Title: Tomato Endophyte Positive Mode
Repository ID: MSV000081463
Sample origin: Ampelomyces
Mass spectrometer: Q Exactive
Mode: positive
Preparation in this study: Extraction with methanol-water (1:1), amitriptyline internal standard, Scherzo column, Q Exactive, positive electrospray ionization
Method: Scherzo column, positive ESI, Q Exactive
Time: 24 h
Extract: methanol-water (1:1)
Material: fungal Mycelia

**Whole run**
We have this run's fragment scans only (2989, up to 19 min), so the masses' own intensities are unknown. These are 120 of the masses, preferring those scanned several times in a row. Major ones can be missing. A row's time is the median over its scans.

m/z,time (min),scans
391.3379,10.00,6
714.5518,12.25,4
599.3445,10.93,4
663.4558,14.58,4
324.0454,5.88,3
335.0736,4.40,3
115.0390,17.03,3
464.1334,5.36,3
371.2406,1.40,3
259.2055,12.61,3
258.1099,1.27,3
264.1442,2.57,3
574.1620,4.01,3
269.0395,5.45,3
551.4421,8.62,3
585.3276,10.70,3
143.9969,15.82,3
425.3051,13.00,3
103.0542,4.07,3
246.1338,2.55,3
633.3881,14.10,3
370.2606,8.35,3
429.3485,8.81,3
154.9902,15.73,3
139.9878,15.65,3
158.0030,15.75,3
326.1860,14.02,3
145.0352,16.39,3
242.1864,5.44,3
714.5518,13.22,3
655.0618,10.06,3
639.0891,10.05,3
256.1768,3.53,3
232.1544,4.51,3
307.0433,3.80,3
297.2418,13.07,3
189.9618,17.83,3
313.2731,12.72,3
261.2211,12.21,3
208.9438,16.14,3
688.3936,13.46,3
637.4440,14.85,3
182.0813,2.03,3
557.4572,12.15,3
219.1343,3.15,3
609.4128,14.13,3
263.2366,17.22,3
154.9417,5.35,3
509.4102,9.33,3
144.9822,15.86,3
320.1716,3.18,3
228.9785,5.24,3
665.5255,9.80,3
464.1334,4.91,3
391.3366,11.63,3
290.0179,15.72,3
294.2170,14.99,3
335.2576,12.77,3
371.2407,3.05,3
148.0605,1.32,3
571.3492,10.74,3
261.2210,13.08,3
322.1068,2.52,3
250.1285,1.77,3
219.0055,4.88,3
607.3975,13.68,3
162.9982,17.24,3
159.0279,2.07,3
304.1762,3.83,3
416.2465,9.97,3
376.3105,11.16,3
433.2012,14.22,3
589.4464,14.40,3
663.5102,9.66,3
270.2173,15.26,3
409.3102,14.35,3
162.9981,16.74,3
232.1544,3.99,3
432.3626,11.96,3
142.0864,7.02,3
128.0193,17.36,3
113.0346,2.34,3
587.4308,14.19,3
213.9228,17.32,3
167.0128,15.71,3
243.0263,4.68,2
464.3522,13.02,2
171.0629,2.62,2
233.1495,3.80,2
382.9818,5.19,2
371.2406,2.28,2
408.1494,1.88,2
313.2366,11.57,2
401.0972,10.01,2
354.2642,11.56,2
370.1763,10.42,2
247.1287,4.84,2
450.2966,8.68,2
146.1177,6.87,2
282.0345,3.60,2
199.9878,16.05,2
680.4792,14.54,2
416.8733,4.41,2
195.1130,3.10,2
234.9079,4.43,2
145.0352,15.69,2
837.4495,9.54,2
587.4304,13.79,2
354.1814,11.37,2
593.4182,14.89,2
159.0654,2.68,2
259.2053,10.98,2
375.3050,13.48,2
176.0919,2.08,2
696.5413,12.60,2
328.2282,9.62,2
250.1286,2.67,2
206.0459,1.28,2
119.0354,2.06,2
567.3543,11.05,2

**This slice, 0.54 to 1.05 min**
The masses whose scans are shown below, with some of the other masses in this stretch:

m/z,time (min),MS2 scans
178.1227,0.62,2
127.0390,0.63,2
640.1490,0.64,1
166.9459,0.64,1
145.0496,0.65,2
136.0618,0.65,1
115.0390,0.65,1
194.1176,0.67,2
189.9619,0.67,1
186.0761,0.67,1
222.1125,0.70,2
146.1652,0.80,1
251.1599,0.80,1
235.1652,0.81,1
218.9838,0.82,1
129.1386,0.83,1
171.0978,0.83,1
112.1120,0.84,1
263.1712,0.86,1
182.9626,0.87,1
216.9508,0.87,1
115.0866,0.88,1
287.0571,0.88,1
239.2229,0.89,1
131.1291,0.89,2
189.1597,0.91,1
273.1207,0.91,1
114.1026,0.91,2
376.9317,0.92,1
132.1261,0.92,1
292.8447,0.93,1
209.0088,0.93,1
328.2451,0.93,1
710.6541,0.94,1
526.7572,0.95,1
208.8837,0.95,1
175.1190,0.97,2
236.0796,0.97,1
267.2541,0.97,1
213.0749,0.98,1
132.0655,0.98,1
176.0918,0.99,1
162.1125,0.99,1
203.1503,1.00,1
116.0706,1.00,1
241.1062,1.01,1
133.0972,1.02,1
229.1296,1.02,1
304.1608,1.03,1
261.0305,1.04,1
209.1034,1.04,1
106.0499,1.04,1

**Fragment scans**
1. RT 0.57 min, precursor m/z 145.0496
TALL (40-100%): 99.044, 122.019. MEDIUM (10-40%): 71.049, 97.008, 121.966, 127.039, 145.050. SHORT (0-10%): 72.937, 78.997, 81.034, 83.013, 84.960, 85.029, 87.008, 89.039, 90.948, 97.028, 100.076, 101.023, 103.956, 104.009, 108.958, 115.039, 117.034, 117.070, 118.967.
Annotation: The ion is C6H9O4+. Another ion of the same compound would help confirm this. (p = 0.97).
Peak formulas, by exact mass: 145.050 C6H9O4+ (precursor); 127.039 C6H7O3+ (loss of H2O); 99.044 C5H7O2+ (loss of CH2O2); 85.029 C4H5O2+ (loss of C2H4O2); 81.034 C5H5O+ (loss of CH2O2 + H2O); 71.049 C4H7O+ (loss of C2H2O3)

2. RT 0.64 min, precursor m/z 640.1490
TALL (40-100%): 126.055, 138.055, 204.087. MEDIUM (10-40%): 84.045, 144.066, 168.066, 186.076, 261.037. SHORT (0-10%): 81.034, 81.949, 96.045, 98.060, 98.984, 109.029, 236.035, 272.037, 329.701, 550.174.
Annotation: The ion is C20H35NO20P+. (p = 0.98). Likely class: Organooxygen compounds.
Peak formulas, by exact mass: 261.037 C6H14O9P+; 204.087 C8H14NO5+; 186.076 C8H12NO4+; 168.066 C8H10NO3+; 144.066 C6H10NO3+; 138.055 C7H8NO2+; 126.055 C6H8NO2+; 109.029 C6H5O2+; 98.060 C5H8NO+; 84.045 C4H6NO+; 81.034 C5H5O+

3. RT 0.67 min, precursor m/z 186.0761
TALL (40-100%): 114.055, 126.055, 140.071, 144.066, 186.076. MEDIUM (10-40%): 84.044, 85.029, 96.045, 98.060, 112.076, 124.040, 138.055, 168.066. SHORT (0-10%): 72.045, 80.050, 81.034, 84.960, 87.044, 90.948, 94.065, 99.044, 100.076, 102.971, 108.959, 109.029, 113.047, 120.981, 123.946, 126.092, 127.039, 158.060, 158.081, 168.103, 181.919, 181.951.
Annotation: The ion is C8H12NO4+. (p = 1.00).
Peak formulas, by exact mass: 186.076 C8H12NO4+ (precursor); 168.066 C8H10NO3+ (loss of H2O); 158.081 C7H12NO3+ (loss of CO); 144.066 C6H10NO3+ (loss of C2H2O); 140.071 C7H10NO2+ (loss of CH2O2); 138.055 C7H8NO2+ (loss of CH4O2); 127.039 C6H7O3+ (loss of C2H5NO); 126.055 C6H8NO2+ (loss of C2H4O2); 124.040 C6H6NO2+ (loss of C2H6O2); 114.055 C5H8NO2+ (loss of C3H4O2); 112.076 C6H10NO+ (loss of C2H2O3); 109.029 C6H5O2+ (loss of C2H7NO2); 98.060 C5H8NO+ (loss of C3H4O3); 96.045 C5H6NO+ (loss of C3H6O3); 85.029 C4H5O2+; 84.044 C4H6NO+; 80.050 C5H6N+

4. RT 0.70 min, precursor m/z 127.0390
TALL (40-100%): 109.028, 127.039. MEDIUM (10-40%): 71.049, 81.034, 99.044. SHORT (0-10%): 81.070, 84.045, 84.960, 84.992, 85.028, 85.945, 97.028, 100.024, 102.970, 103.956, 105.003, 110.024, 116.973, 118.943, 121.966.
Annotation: The ion is C6H7O3+. (p = 1.00).
Peak formulas, by exact mass: 127.039 C6H7O3+ (precursor); 109.028 C6H5O2+ (loss of H2O); 99.044 C5H7O2+ (loss of CO); 81.034 C5H5O+ (loss of CH2O2); 71.049 C4H7O+ (loss of C2O2)

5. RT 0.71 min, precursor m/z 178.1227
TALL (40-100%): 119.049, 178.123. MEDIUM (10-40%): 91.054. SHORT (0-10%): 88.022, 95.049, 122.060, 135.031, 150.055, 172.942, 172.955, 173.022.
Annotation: The ion is C11H16NO+. (p = 1.00).
Peak formulas, by exact mass: 178.123 C11H16NO+ (precursor); 119.049 C8H7O+ (loss of C3H9N); 91.054 C7H7+ (loss of C4H9NO)
Candidates for C11H16NO [M]+, with the chance of each: 0.12 [(E)-2-(4-hydroxyphenyl)ethenyl]-trimethylazanium, C[N+](C)(C)C=Cc1ccc(O)cc1; 0.10 trimethyl(phenacyl)azanium, C[N+](C)(C)CC(=O)c1ccccc1; 0.06 trimethyl-(4-methylbenzoyl)azanium, Cc1ccc(C(=O)[N+](C)(C)C)cc1; 0.05 (2-formylphenyl)methyl-trimethylazanium, C[N+](C)(C)Cc1ccccc1C=O; 0.67 something else

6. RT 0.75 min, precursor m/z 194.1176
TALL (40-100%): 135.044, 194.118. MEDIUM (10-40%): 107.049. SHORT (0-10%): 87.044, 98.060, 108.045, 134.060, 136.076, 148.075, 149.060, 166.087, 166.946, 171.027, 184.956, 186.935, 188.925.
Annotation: The ion is C11H16NO2+. (p = 0.99).
Peak formulas, by exact mass: 194.118 C11H16NO2+ (precursor); 148.075 C9H10NO+ (loss of C2H6O); 135.044 C8H7O2+ (loss of C3H9N); 107.049 C7H7O+ (loss of C4H9NO)

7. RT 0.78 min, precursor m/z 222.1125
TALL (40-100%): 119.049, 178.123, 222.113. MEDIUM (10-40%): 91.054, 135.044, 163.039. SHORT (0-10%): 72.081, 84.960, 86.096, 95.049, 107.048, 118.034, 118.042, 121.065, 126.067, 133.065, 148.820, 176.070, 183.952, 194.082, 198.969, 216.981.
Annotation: The ion is C12H16NO3+. (p = 1.00).
Peak formulas, by exact mass: 222.113 C12H16NO3+ (precursor); 194.082 C10H12NO3+ (loss of C2H4); 178.123 C11H16NO+ (loss of CO2); 163.039 C9H7O3+ (loss of C3H9N); 135.044 C8H7O2+ (loss of C4H9NO); 121.065 C8H9O+; 119.049 C8H7O+; 118.042 C8H6O+•; 107.048 C7H7O+; 91.054 C7H7+

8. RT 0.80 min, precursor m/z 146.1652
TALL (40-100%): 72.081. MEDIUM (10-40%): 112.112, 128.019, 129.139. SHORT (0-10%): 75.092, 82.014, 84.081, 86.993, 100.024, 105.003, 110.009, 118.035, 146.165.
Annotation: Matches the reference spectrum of spermidine. Formula C7H19N3, ion [M+H]+, structure C(CN)CNCCCCN. No standard was run, so an isomer is possible. Belongs to Organic nitrogen compounds > Organonitrogen compounds.
Peak formulas, by exact mass: 146.165 C7H20N3+ (precursor); 129.139 C7H17N2+ (loss of NH3); 75.092 C3H11N2+ (loss of C4H9N); 72.081 C4H10N+ from *CCCCN

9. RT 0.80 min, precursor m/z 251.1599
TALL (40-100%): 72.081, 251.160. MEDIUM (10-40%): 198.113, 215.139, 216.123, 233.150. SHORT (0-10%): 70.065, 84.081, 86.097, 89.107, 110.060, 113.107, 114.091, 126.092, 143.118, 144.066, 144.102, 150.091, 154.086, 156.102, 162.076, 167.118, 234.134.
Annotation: Ion C10H23N2O5+, likely [M+H]+ of C10H22N2O5; structure open. (p = 1.00). Likely class: Organooxygen compounds.
Peak formulas, by exact mass: 251.160 C10H23N2O5+ (precursor); 234.134 C10H20NO5+ (loss of NH3); 233.150 C10H21N2O4+ (loss of H2O); 216.123 C10H18NO4+ (loss of H2O + NH3); 215.139 C10H19N2O3+ (loss of 2 H2O); 198.113 C10H16NO3+ (loss of 2 H2O + NH3); 84.081 C5H10N+; 72.081 C4H10N+; 70.065 C4H8N+
Candidates for C10H22N2O5 [M+H]+, with the chance of each: 0.05 NCCCCNCC(=O)C(O)C(O)C(O)CO (in silico); 0.04 NCCCCNC1C(O)OC(CO)C(O)C1O (in silico); 0.04 NCCCCNCC1(O)OC(CO)C(O)C1O (in silico); 0.03 NCCCCNC(C=O)C(O)C(O)C(O)CO (in silico); 0.84 something else

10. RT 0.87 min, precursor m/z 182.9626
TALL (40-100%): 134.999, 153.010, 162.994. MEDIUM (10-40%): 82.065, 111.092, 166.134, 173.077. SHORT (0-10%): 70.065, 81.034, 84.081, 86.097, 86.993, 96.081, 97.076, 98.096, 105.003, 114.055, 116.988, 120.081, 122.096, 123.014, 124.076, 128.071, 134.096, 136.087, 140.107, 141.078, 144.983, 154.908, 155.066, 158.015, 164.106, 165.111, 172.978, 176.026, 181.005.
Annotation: Unknown.

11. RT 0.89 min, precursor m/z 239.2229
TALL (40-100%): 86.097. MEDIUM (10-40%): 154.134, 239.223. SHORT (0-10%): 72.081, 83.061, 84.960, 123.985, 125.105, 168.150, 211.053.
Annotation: Tentative composition C13H27N4+. (p = 0.88).
Peak formulas, by exact mass: 239.223 C13H27N4+ (precursor); 154.134 C8H16N3+ (loss of C5H11N); 86.097 C5H12N+; 72.081 C4H10N+

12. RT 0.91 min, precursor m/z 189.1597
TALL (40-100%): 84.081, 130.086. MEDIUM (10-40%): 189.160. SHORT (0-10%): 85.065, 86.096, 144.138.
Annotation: The ion is C9H21N2O2+. (p = 1.00). Likely class: Carboxylic acids and derivatives.
Peak formulas, by exact mass: 189.160 C9H21N2O2+ (precursor); 130.086 C6H12NO2+ (loss of C3H9N); 84.081 C5H10N+

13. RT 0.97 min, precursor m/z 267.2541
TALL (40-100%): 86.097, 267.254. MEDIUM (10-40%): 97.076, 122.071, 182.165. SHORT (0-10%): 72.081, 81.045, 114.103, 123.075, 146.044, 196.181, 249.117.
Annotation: Ion C15H31N4+, likely [M+H]+ of C15H30N4; structure open. (p = 0.74).
Peak formulas, by exact mass: 267.254 C15H31N4+ (precursor); 182.165 C10H20N3+ (loss of C5H11N); 122.071 C6H8N3+; 97.076 C5H9N2+; 86.097 C5H12N+

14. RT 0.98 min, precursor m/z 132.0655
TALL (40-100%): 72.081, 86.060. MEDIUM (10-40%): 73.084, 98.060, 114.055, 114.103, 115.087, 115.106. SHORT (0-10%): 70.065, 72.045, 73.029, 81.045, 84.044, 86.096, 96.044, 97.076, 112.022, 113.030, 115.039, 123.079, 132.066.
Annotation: Ion C5H10NO3+, likely [M+H]+ of C5H9NO3; structure open. (p = 0.87).
Peak formulas, by exact mass: 132.066 C5H10NO3+ (precursor); 114.055 C5H8NO2+ (loss of H2O); 86.060 C4H8NO+ (loss of CH2O2); 73.029 C3H5O2+ (loss of C2H5NO); 72.045 C3H6NO+ (loss of C2H4O2)

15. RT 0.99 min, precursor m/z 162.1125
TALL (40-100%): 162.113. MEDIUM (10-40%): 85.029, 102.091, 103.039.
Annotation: The ion is C7H16NO3+. (p = 1.00). Likely class: Organonitrogen compounds.
Peak formulas, by exact mass: 162.113 C7H16NO3+ (precursor); 103.039 C4H7O3+ (loss of C3H9N); 102.091 C5H12NO+ (loss of C2H4O2); 85.029 C4H5O2+

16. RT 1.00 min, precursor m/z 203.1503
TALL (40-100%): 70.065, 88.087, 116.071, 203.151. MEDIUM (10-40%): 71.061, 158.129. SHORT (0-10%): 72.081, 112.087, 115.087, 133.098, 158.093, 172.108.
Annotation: [M+H]+ of C8H18N4O2; best candidate, uncertain: Symmetric dimethylarginine, CN=C(NC)NCCCC(N)C(=O)O. (p = 0.53). Likely class: Carboxylic acids and derivatives.
Peak formulas, by exact mass: 203.151 C8H19N4O2+ (precursor); 172.108 C7H14N3O2+ (loss of CH5N); 158.129 C7H16N3O+ (loss of CH3NO); 158.093 C6H12N3O2+ (loss of C2H7N); 133.098 C5H13N2O2+ (loss of C3H6N2); 116.071 C5H10NO2+ (loss of C3H9N3); 115.087 C5H11N2O+ (loss of C3H8N2O); 88.087 C3H10N3+; 72.081 C4H10N+; 71.061 C3H7N2+; 70.065 C4H8N+
Candidates for C8H18N4O2 [M+H]+, with the chance of each: 0.53 Symmetric dimethylarginine, CN=C(NC)NCCCC(N)C(=O)O; 0.12 N,N-dimethylarginine, [H]N=C(NCCCC(N)C(=O)O)N(C)C; 0.35 something else

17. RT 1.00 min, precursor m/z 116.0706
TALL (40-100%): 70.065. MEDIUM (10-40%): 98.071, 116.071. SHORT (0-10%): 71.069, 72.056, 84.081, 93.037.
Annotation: The ion is C5H10NO2+. (p = 1.00). Likely class: Carboxylic acids and derivatives. May be an in-source fragment.
Peak formulas, by exact mass: 116.071 C5H10NO2+ (precursor); 70.065 C4H8N+ (loss of CH2O2)

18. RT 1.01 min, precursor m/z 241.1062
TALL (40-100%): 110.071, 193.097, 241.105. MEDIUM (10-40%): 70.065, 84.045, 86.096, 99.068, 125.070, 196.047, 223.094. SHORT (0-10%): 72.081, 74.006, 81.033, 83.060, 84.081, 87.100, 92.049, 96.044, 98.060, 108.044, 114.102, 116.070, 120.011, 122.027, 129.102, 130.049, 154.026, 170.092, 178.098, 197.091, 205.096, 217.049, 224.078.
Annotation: Appears at about the same time as scan 16, and together they fit one molecule, C8H18N4O2, as [M+H]+ there and [M+K]+ here. So this ion is probably C8H18KN4O2+.
Peak formulas, by exact mass: 241.105 C8H18KN4O2+ (precursor); 170.092 C7H12N3O2+; 125.070 C6H9N2O+; 114.102 C5H12N3+; 110.071 C5H8N3+; 98.060 C5H8NO+; 96.044 C5H6NO+; 86.096 C5H12N+; 84.081 C5H10N+; 84.045 C4H6NO+; 83.060 C4H7N2+; 70.065 C4H8N+

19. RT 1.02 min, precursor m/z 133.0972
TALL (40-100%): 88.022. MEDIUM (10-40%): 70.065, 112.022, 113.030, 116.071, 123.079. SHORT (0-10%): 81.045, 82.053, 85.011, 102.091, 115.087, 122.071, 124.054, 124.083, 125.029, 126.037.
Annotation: The ion is C5H13N2O2+. Another ion of the same compound would help confirm this. Some main peaks are unassigned, so the spectrum may be mixed.

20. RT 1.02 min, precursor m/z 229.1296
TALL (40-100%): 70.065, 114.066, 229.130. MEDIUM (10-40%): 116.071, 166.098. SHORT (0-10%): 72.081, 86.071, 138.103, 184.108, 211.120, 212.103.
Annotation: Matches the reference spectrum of N(delta)-(5-Methyl-4-oxo-2-imidazolin-2-yl)ornithine. Formula C9H16N4O3, ion [M+H]+, structure CC1N=C(NCCCC(N)C(=O)O)NC1=O. The isomer Cc1[nH]c(NCCCC(N)C(=O)O)nc1O fits about as well. Belongs to Organic acids and derivatives / Carboxylic acids and derivatives.
Peak formulas, by exact mass: 229.130 C9H17N4O3+ (precursor); 212.103 C9H14N3O3+ (loss of NH3); 211.120 C9H15N4O2+ (loss of H2O); 184.108 C8H14N3O2+ (loss of CH3NO); 166.098 C8H12N3O+ (loss of CH5NO2); 116.071 C5H10NO2+; 114.066 C4H8N3O+; 86.071 C3H8N3+; 70.065 C4H8N+

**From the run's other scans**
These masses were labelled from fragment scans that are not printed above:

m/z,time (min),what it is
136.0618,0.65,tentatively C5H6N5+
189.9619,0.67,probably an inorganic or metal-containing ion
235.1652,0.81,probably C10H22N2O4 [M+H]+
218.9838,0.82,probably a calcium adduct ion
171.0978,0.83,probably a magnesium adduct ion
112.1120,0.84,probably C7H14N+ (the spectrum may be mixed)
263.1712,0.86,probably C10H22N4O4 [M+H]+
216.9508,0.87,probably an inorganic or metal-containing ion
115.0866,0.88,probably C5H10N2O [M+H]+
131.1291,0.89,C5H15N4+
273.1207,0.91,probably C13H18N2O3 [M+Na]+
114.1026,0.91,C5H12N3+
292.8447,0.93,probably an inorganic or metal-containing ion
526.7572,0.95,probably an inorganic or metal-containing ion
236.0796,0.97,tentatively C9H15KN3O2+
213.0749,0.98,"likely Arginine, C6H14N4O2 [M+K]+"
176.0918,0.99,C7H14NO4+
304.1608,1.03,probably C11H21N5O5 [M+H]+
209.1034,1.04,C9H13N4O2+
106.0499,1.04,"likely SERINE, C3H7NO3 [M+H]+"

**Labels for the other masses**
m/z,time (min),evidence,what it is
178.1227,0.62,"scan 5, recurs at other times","C11H16NO+ (perhaps background, or a peak's tail)"
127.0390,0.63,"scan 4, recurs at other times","C6H7O3+ (perhaps background, or a peak's tail)"
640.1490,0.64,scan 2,C20H35NO20P+
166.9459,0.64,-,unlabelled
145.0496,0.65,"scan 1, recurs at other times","probably C6H9O4+ (perhaps background, or a peak's tail)"
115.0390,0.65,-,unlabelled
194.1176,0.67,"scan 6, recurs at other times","C11H16NO2+ (perhaps background, or a peak's tail)"
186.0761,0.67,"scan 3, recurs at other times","C8H12NO4+ (perhaps background, or a peak's tail)"
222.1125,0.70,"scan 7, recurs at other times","C12H16NO3+ (perhaps background, or a peak's tail)"
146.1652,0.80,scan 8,"putatively spermidine, C7H19N3 [M+H]+"
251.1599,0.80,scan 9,probably C10H22N2O5 [M+H]+
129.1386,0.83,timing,probably [M+H-NH3]+ of the molecule that gives 146.1652 (putatively spermidine)
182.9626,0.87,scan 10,unlabelled
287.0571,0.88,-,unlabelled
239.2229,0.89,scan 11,tentatively C13H27N4+
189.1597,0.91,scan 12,C9H21N2O2+
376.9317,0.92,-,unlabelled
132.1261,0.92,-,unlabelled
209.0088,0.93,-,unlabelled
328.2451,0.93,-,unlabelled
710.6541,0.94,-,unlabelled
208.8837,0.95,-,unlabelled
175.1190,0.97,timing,probably [M+H]+ of the molecule that gives 213.0749 (likely Arginine)
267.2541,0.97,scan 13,probably C15H30N4 [M+H]+
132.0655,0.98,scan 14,probably C5H9NO3 [M+H]+
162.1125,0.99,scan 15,C7H16NO3+
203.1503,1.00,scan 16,"tentatively Symmetric dimethylarginine, C8H18N4O2 [M+H]+"
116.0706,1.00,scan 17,C5H10NO2+
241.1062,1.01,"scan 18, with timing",probably [M+K]+ of the molecule that gives 203.1503 (tentatively Symmetric dimethylarginine)
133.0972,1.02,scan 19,probably C5H13N2O2+ (the spectrum may be mixed)
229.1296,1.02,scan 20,"putatively N(delta)-(5-Methyl-4-oxo-2-imidazolin-2-yl)ornithine or an isomer, C9H16N4O3 [M+H]+"
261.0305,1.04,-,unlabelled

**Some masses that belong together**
- At 0.80 min, 2 masses probably come from one molecule, putatively spermidine (C7H19N3): 146.1652 [M+H]+ and 129.1386 [M+H-NH3]+.
- At 0.98 min, 2 masses probably come from one molecule, likely Arginine (C6H14N4O2): 213.0749 [M+K]+ and 175.1190 [M+H]+.
- At 1.00 min, 2 masses probably come from one molecule, tentatively Symmetric dimethylarginine (C8H18N4O2): 203.1503 [M+H]+ and 241.1062 [M+K]+.